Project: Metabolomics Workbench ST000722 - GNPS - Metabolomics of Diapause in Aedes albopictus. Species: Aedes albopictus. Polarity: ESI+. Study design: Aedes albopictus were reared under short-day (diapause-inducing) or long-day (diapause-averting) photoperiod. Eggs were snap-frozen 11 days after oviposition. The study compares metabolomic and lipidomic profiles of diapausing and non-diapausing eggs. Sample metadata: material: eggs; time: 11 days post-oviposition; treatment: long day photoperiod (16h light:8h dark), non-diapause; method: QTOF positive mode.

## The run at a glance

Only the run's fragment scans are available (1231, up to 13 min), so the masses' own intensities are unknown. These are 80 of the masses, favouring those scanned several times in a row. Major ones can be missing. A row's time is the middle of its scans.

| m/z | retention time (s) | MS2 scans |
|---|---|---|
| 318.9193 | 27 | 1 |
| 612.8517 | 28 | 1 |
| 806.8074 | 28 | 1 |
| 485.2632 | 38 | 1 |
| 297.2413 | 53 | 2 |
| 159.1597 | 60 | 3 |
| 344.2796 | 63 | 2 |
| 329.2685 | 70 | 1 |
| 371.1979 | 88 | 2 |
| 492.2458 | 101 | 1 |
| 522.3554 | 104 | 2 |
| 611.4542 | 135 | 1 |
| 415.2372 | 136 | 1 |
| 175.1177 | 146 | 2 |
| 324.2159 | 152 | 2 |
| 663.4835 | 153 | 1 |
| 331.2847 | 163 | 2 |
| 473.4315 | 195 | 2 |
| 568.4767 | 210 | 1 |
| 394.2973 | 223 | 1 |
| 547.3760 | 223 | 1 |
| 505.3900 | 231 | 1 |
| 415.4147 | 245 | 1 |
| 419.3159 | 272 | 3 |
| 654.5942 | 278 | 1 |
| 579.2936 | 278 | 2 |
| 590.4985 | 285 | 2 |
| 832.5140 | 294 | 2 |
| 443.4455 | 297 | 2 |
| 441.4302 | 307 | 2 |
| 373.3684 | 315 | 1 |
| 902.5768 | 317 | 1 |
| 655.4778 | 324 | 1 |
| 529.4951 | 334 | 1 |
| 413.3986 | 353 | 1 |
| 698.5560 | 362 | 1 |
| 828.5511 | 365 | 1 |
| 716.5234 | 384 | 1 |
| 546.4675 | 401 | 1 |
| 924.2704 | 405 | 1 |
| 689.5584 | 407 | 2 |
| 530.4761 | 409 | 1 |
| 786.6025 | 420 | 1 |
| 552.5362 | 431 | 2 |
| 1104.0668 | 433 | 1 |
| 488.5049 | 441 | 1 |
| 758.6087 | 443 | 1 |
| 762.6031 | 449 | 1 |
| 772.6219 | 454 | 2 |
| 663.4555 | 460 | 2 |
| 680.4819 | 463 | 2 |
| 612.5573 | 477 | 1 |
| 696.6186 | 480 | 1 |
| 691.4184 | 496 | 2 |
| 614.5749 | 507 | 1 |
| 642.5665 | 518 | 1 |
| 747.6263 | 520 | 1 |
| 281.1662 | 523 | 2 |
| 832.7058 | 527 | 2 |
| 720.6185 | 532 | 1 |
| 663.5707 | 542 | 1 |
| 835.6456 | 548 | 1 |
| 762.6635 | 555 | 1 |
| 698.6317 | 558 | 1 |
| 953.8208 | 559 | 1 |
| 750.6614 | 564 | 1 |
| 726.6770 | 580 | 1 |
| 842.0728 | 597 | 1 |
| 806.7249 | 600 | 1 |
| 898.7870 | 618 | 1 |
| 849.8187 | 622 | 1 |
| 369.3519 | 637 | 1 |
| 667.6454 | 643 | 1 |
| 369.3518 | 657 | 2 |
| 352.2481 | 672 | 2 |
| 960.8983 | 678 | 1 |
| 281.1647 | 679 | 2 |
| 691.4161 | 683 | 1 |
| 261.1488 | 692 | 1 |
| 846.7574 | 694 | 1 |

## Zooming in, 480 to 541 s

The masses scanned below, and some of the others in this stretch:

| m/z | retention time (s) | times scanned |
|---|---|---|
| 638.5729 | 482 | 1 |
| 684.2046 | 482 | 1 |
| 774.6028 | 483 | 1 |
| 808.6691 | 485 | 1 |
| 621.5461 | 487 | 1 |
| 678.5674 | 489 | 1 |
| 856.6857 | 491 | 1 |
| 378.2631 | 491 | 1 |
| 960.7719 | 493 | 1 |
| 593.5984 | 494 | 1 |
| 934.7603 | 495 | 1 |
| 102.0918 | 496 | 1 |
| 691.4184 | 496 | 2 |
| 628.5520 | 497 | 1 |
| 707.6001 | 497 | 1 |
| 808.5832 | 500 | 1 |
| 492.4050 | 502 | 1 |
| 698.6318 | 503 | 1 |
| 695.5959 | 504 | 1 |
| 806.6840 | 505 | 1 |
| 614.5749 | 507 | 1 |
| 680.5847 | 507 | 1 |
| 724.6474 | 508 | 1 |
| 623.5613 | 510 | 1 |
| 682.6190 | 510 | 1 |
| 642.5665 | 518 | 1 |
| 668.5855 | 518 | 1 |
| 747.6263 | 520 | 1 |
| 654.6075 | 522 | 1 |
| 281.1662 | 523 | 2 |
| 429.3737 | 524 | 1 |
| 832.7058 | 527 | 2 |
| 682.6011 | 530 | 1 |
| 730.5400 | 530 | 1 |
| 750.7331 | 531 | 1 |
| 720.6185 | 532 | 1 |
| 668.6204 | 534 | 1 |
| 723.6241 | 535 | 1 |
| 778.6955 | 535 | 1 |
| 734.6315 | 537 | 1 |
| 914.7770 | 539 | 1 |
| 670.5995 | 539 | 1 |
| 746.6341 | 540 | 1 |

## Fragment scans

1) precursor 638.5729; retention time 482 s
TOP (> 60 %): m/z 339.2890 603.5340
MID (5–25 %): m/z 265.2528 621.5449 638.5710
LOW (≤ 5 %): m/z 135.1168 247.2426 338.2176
[M+NH4]+ of DG 18:1_18:1, C39H72O5 (rule-based lipid annotation). Double-bond positions are not determined.
Peaks:
638.5710 C39H76NO5+ precursor
621.5449 C39H73O5+ (loss of NH3)
603.5340 C39H71O4+ (loss of H2O + NH3)
339.2890 C21H39O3+
265.2528 C18H33O+

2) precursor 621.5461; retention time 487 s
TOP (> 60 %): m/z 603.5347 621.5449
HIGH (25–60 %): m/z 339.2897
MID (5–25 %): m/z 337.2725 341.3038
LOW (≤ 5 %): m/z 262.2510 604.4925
Elutes with scan 1, and the two masses fit one molecule, C39H72O5, as [M+NH4]+ there and [M+H]+ here. So this ion is probably C39H73O5+.
Peaks:
621.5449 C39H73O5+ precursor
603.5347 C39H71O4+ (loss of H2O)
341.3038 C21H41O3+
339.2897 C21H39O3+
337.2725 C21H37O3+

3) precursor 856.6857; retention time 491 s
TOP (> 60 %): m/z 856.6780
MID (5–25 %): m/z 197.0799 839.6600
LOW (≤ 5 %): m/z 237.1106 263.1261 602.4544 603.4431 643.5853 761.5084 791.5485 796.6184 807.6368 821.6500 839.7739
Precursor loses NH3 to 839.6600, H2O + NH3 to 821.6500.

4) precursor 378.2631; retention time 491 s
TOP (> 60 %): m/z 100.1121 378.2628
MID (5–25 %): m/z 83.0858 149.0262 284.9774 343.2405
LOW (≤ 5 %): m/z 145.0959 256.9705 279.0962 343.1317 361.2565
Likely formula C22H35NO4 ([M+H]+, ion C22H36NO4+). (p = 0.82).
Peaks:
378.2628 C22H36NO4+ precursor
100.1121 C6H14N+
83.0858 C6H11+

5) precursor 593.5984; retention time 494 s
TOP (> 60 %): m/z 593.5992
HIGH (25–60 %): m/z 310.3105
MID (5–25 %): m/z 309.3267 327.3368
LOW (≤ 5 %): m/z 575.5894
[M+H]+ of C38H76N2O2; probably CCCCCCCCCCCCCCCCCC(=O)NCCNC(=O)CCCCCCCCCCCCCCCCC or a near isomer. (p = 0.75).
Peaks:
593.5992 C38H77N2O2+ precursor
327.3368 C20H43N2O+
310.3105 C20H40NO+
309.3267 C20H41N2+

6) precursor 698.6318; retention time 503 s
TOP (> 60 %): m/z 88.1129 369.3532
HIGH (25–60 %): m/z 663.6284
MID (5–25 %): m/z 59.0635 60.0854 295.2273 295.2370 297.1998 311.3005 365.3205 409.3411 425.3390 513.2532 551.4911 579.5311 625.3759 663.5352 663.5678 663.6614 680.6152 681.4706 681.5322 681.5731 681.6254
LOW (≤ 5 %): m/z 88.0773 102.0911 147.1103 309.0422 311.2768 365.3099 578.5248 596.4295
Best ion formula, uncertain: C42H84NO6+. (p = 0.78).
Peaks:
680.6152 C42H82NO5+ (loss of H2O)
579.5311 C37H71O4+
369.3532 C27H45+
365.3205 C27H41+
295.2273 C18H31O3+
88.1129 C5H14N+

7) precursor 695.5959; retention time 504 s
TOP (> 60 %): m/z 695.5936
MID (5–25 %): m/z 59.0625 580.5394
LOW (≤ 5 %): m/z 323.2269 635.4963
Best ion formula, uncertain: C41H79N2O6+. This ion alone may not settle the call.

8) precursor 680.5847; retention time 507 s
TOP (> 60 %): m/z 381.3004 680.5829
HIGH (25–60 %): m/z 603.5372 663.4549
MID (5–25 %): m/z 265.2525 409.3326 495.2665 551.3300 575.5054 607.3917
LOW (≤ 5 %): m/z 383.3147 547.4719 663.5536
Best ion formula, uncertain: C41H78NO6+.
Peaks:
680.5829 C41H78NO6+ precursor
663.5536 C41H75O6+ (loss of NH3)
603.5372 C39H71O4+ (loss of C2H7NO2)
409.3326 C25H45O4+
381.3004 C23H41O4+
265.2525 C18H33O+

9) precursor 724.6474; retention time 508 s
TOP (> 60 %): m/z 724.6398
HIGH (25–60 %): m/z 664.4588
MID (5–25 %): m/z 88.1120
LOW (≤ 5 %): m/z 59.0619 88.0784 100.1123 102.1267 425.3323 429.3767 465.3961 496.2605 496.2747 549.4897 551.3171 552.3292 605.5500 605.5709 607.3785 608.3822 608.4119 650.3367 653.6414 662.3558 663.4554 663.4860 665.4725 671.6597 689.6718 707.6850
Small ions: 102.1267 C6H16N+, 88.1120 C5H14N+.

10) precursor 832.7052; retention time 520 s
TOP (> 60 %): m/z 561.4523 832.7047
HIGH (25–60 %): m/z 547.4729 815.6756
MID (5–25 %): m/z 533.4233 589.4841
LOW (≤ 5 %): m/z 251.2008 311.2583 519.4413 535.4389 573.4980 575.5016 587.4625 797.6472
Best ion formula, uncertain: C51H94NO7+. (p = 0.54).
Peaks:
832.7047 C51H94NO7+ precursor
815.6756 C51H91O7+ (loss of NH3)
589.4841 C37H65O5+
575.5016 C37H67O4+
561.4523 C35H61O5+
547.4729 C35H63O4+
519.4413 C33H59O4+

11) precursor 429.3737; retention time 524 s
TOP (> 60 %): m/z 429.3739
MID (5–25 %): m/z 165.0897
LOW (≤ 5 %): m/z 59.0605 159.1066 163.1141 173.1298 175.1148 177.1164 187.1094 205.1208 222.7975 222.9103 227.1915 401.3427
Best ion formula, uncertain: C29H49O2+. (p = 0.82).
Peaks:
429.3739 C29H49O2+ precursor
401.3427 C27H45O2+ (loss of C2H4)
205.1208 C13H17O2+
165.0897 C10H13O2+

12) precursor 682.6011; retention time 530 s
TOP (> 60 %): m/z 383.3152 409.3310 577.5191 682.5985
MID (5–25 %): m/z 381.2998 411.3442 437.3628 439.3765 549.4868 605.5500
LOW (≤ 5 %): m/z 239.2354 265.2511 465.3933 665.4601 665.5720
triacylglycerol; TG 38:1; C41H76O6; [M+NH4]+. Only the total of carbons and double bonds is known.
Peaks:
682.5985 C41H80NO6+ precursor
605.5500 C39H73O4+ (loss of C2H7NO2)
577.5191 C37H69O4+
549.4868 C35H65O4+
465.3933 C29H53O4+
439.3765 C27H51O4+
437.3628 C27H49O4+
411.3442 C25H47O4+
409.3310 C25H45O4+
383.3152 C23H43O4+
381.2998 C23H41O4+
265.2511 C18H33O+

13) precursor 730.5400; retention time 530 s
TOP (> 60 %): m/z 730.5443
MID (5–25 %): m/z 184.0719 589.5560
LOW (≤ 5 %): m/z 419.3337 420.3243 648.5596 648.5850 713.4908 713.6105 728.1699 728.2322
phosphatidylcholine; PC 32:2; C40H76NO8P; [M+H]+.
Peaks:
730.5443 C40H77NO8P+ precursor
589.5560 C39H73O3+
420.3243 C22H47NO4P+
184.0719 C5H15NO4P+

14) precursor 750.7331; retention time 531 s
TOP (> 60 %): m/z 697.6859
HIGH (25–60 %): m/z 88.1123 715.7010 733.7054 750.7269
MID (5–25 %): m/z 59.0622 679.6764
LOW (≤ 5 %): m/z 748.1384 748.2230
Ion formula C48H96NO4+; adduct and structure open. (p = 0.97).
Peaks:
750.7269 C48H96NO4+ precursor
733.7054 C48H93O4+ (loss of NH3)
697.6859 C48H89O2+ (loss of 2 H2O + NH3)
679.6764 C48H87O+

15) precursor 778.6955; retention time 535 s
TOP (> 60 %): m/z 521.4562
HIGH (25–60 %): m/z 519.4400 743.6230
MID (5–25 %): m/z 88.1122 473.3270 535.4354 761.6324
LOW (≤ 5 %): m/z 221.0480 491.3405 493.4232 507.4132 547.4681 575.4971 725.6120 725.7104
Ion formula C48H92NO6+; adduct and structure open. (p = 1.00).
Peaks:
535.4354 C33H59O5+
521.4562 C33H61O4+
519.4400 C33H59O4+
493.4232 C31H57O4+

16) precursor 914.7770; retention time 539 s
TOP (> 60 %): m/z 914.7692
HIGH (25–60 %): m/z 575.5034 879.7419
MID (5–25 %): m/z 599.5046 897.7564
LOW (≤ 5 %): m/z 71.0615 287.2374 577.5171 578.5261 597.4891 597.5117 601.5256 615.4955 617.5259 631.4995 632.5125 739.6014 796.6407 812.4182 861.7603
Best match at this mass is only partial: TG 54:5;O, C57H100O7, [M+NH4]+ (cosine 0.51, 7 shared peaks).

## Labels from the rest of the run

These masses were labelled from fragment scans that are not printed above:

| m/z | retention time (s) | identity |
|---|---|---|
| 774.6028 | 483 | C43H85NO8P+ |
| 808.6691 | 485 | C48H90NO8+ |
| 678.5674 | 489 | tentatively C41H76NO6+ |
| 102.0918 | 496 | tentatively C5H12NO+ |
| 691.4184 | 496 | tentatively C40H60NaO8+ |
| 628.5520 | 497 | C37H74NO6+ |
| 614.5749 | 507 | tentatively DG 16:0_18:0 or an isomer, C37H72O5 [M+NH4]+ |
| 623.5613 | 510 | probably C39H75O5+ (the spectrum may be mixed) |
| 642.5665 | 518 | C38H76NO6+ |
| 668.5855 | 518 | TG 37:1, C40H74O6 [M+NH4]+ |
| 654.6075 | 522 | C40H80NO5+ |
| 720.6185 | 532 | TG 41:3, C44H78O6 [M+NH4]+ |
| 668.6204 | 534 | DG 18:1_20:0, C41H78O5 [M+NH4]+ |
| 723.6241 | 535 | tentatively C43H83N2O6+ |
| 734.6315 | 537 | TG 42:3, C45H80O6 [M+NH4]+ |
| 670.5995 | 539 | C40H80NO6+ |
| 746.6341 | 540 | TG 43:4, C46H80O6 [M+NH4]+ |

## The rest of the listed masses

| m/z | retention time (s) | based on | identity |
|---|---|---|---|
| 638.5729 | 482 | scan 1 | DG 18:1_18:1, C39H72O5 [M+NH4]+ |
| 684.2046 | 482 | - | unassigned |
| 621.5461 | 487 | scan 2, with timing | probably [M+H]+ of the molecule that gives 638.5729 (DG 18:1_18:1) |
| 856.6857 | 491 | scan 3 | unassigned |
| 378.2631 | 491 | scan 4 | probably C22H35NO4 [M+H]+ |
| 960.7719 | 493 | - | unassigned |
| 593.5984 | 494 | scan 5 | likely CCCCCCCCCCCCCCCCCC(=O)NCCNC(=O)CCCCCCCCCCCCCCCCC or an isomer, C38H76N2O2 [M+H]+, usually a lab contaminant |
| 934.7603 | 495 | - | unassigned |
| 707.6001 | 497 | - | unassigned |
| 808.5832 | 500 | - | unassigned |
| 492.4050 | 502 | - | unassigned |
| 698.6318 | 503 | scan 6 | tentatively C42H84NO6+ |
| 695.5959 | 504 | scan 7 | tentatively C41H79N2O6+ |
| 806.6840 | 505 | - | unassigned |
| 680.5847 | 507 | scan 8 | tentatively C41H78NO6+ |
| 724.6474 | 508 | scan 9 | unassigned |
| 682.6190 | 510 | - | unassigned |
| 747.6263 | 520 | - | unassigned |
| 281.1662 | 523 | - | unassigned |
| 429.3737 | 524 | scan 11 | tentatively C29H49O2+ |
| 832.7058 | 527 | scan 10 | tentatively C51H94NO7+ |
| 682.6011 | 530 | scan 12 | TG 38:1, C41H76O6 [M+NH4]+ |
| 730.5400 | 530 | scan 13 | PC 32:2, C40H76NO8P [M+H]+ |
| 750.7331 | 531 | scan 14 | C48H96NO4+ |
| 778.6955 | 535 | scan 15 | C48H92NO6+ |
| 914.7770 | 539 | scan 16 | unassigned |

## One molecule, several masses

- At 482 s, 2 masses probably come from one molecule, DG 18:1_18:1 (C39H72O5): 638.5729 [M+NH4]+ and 621.5461 [M+H]+.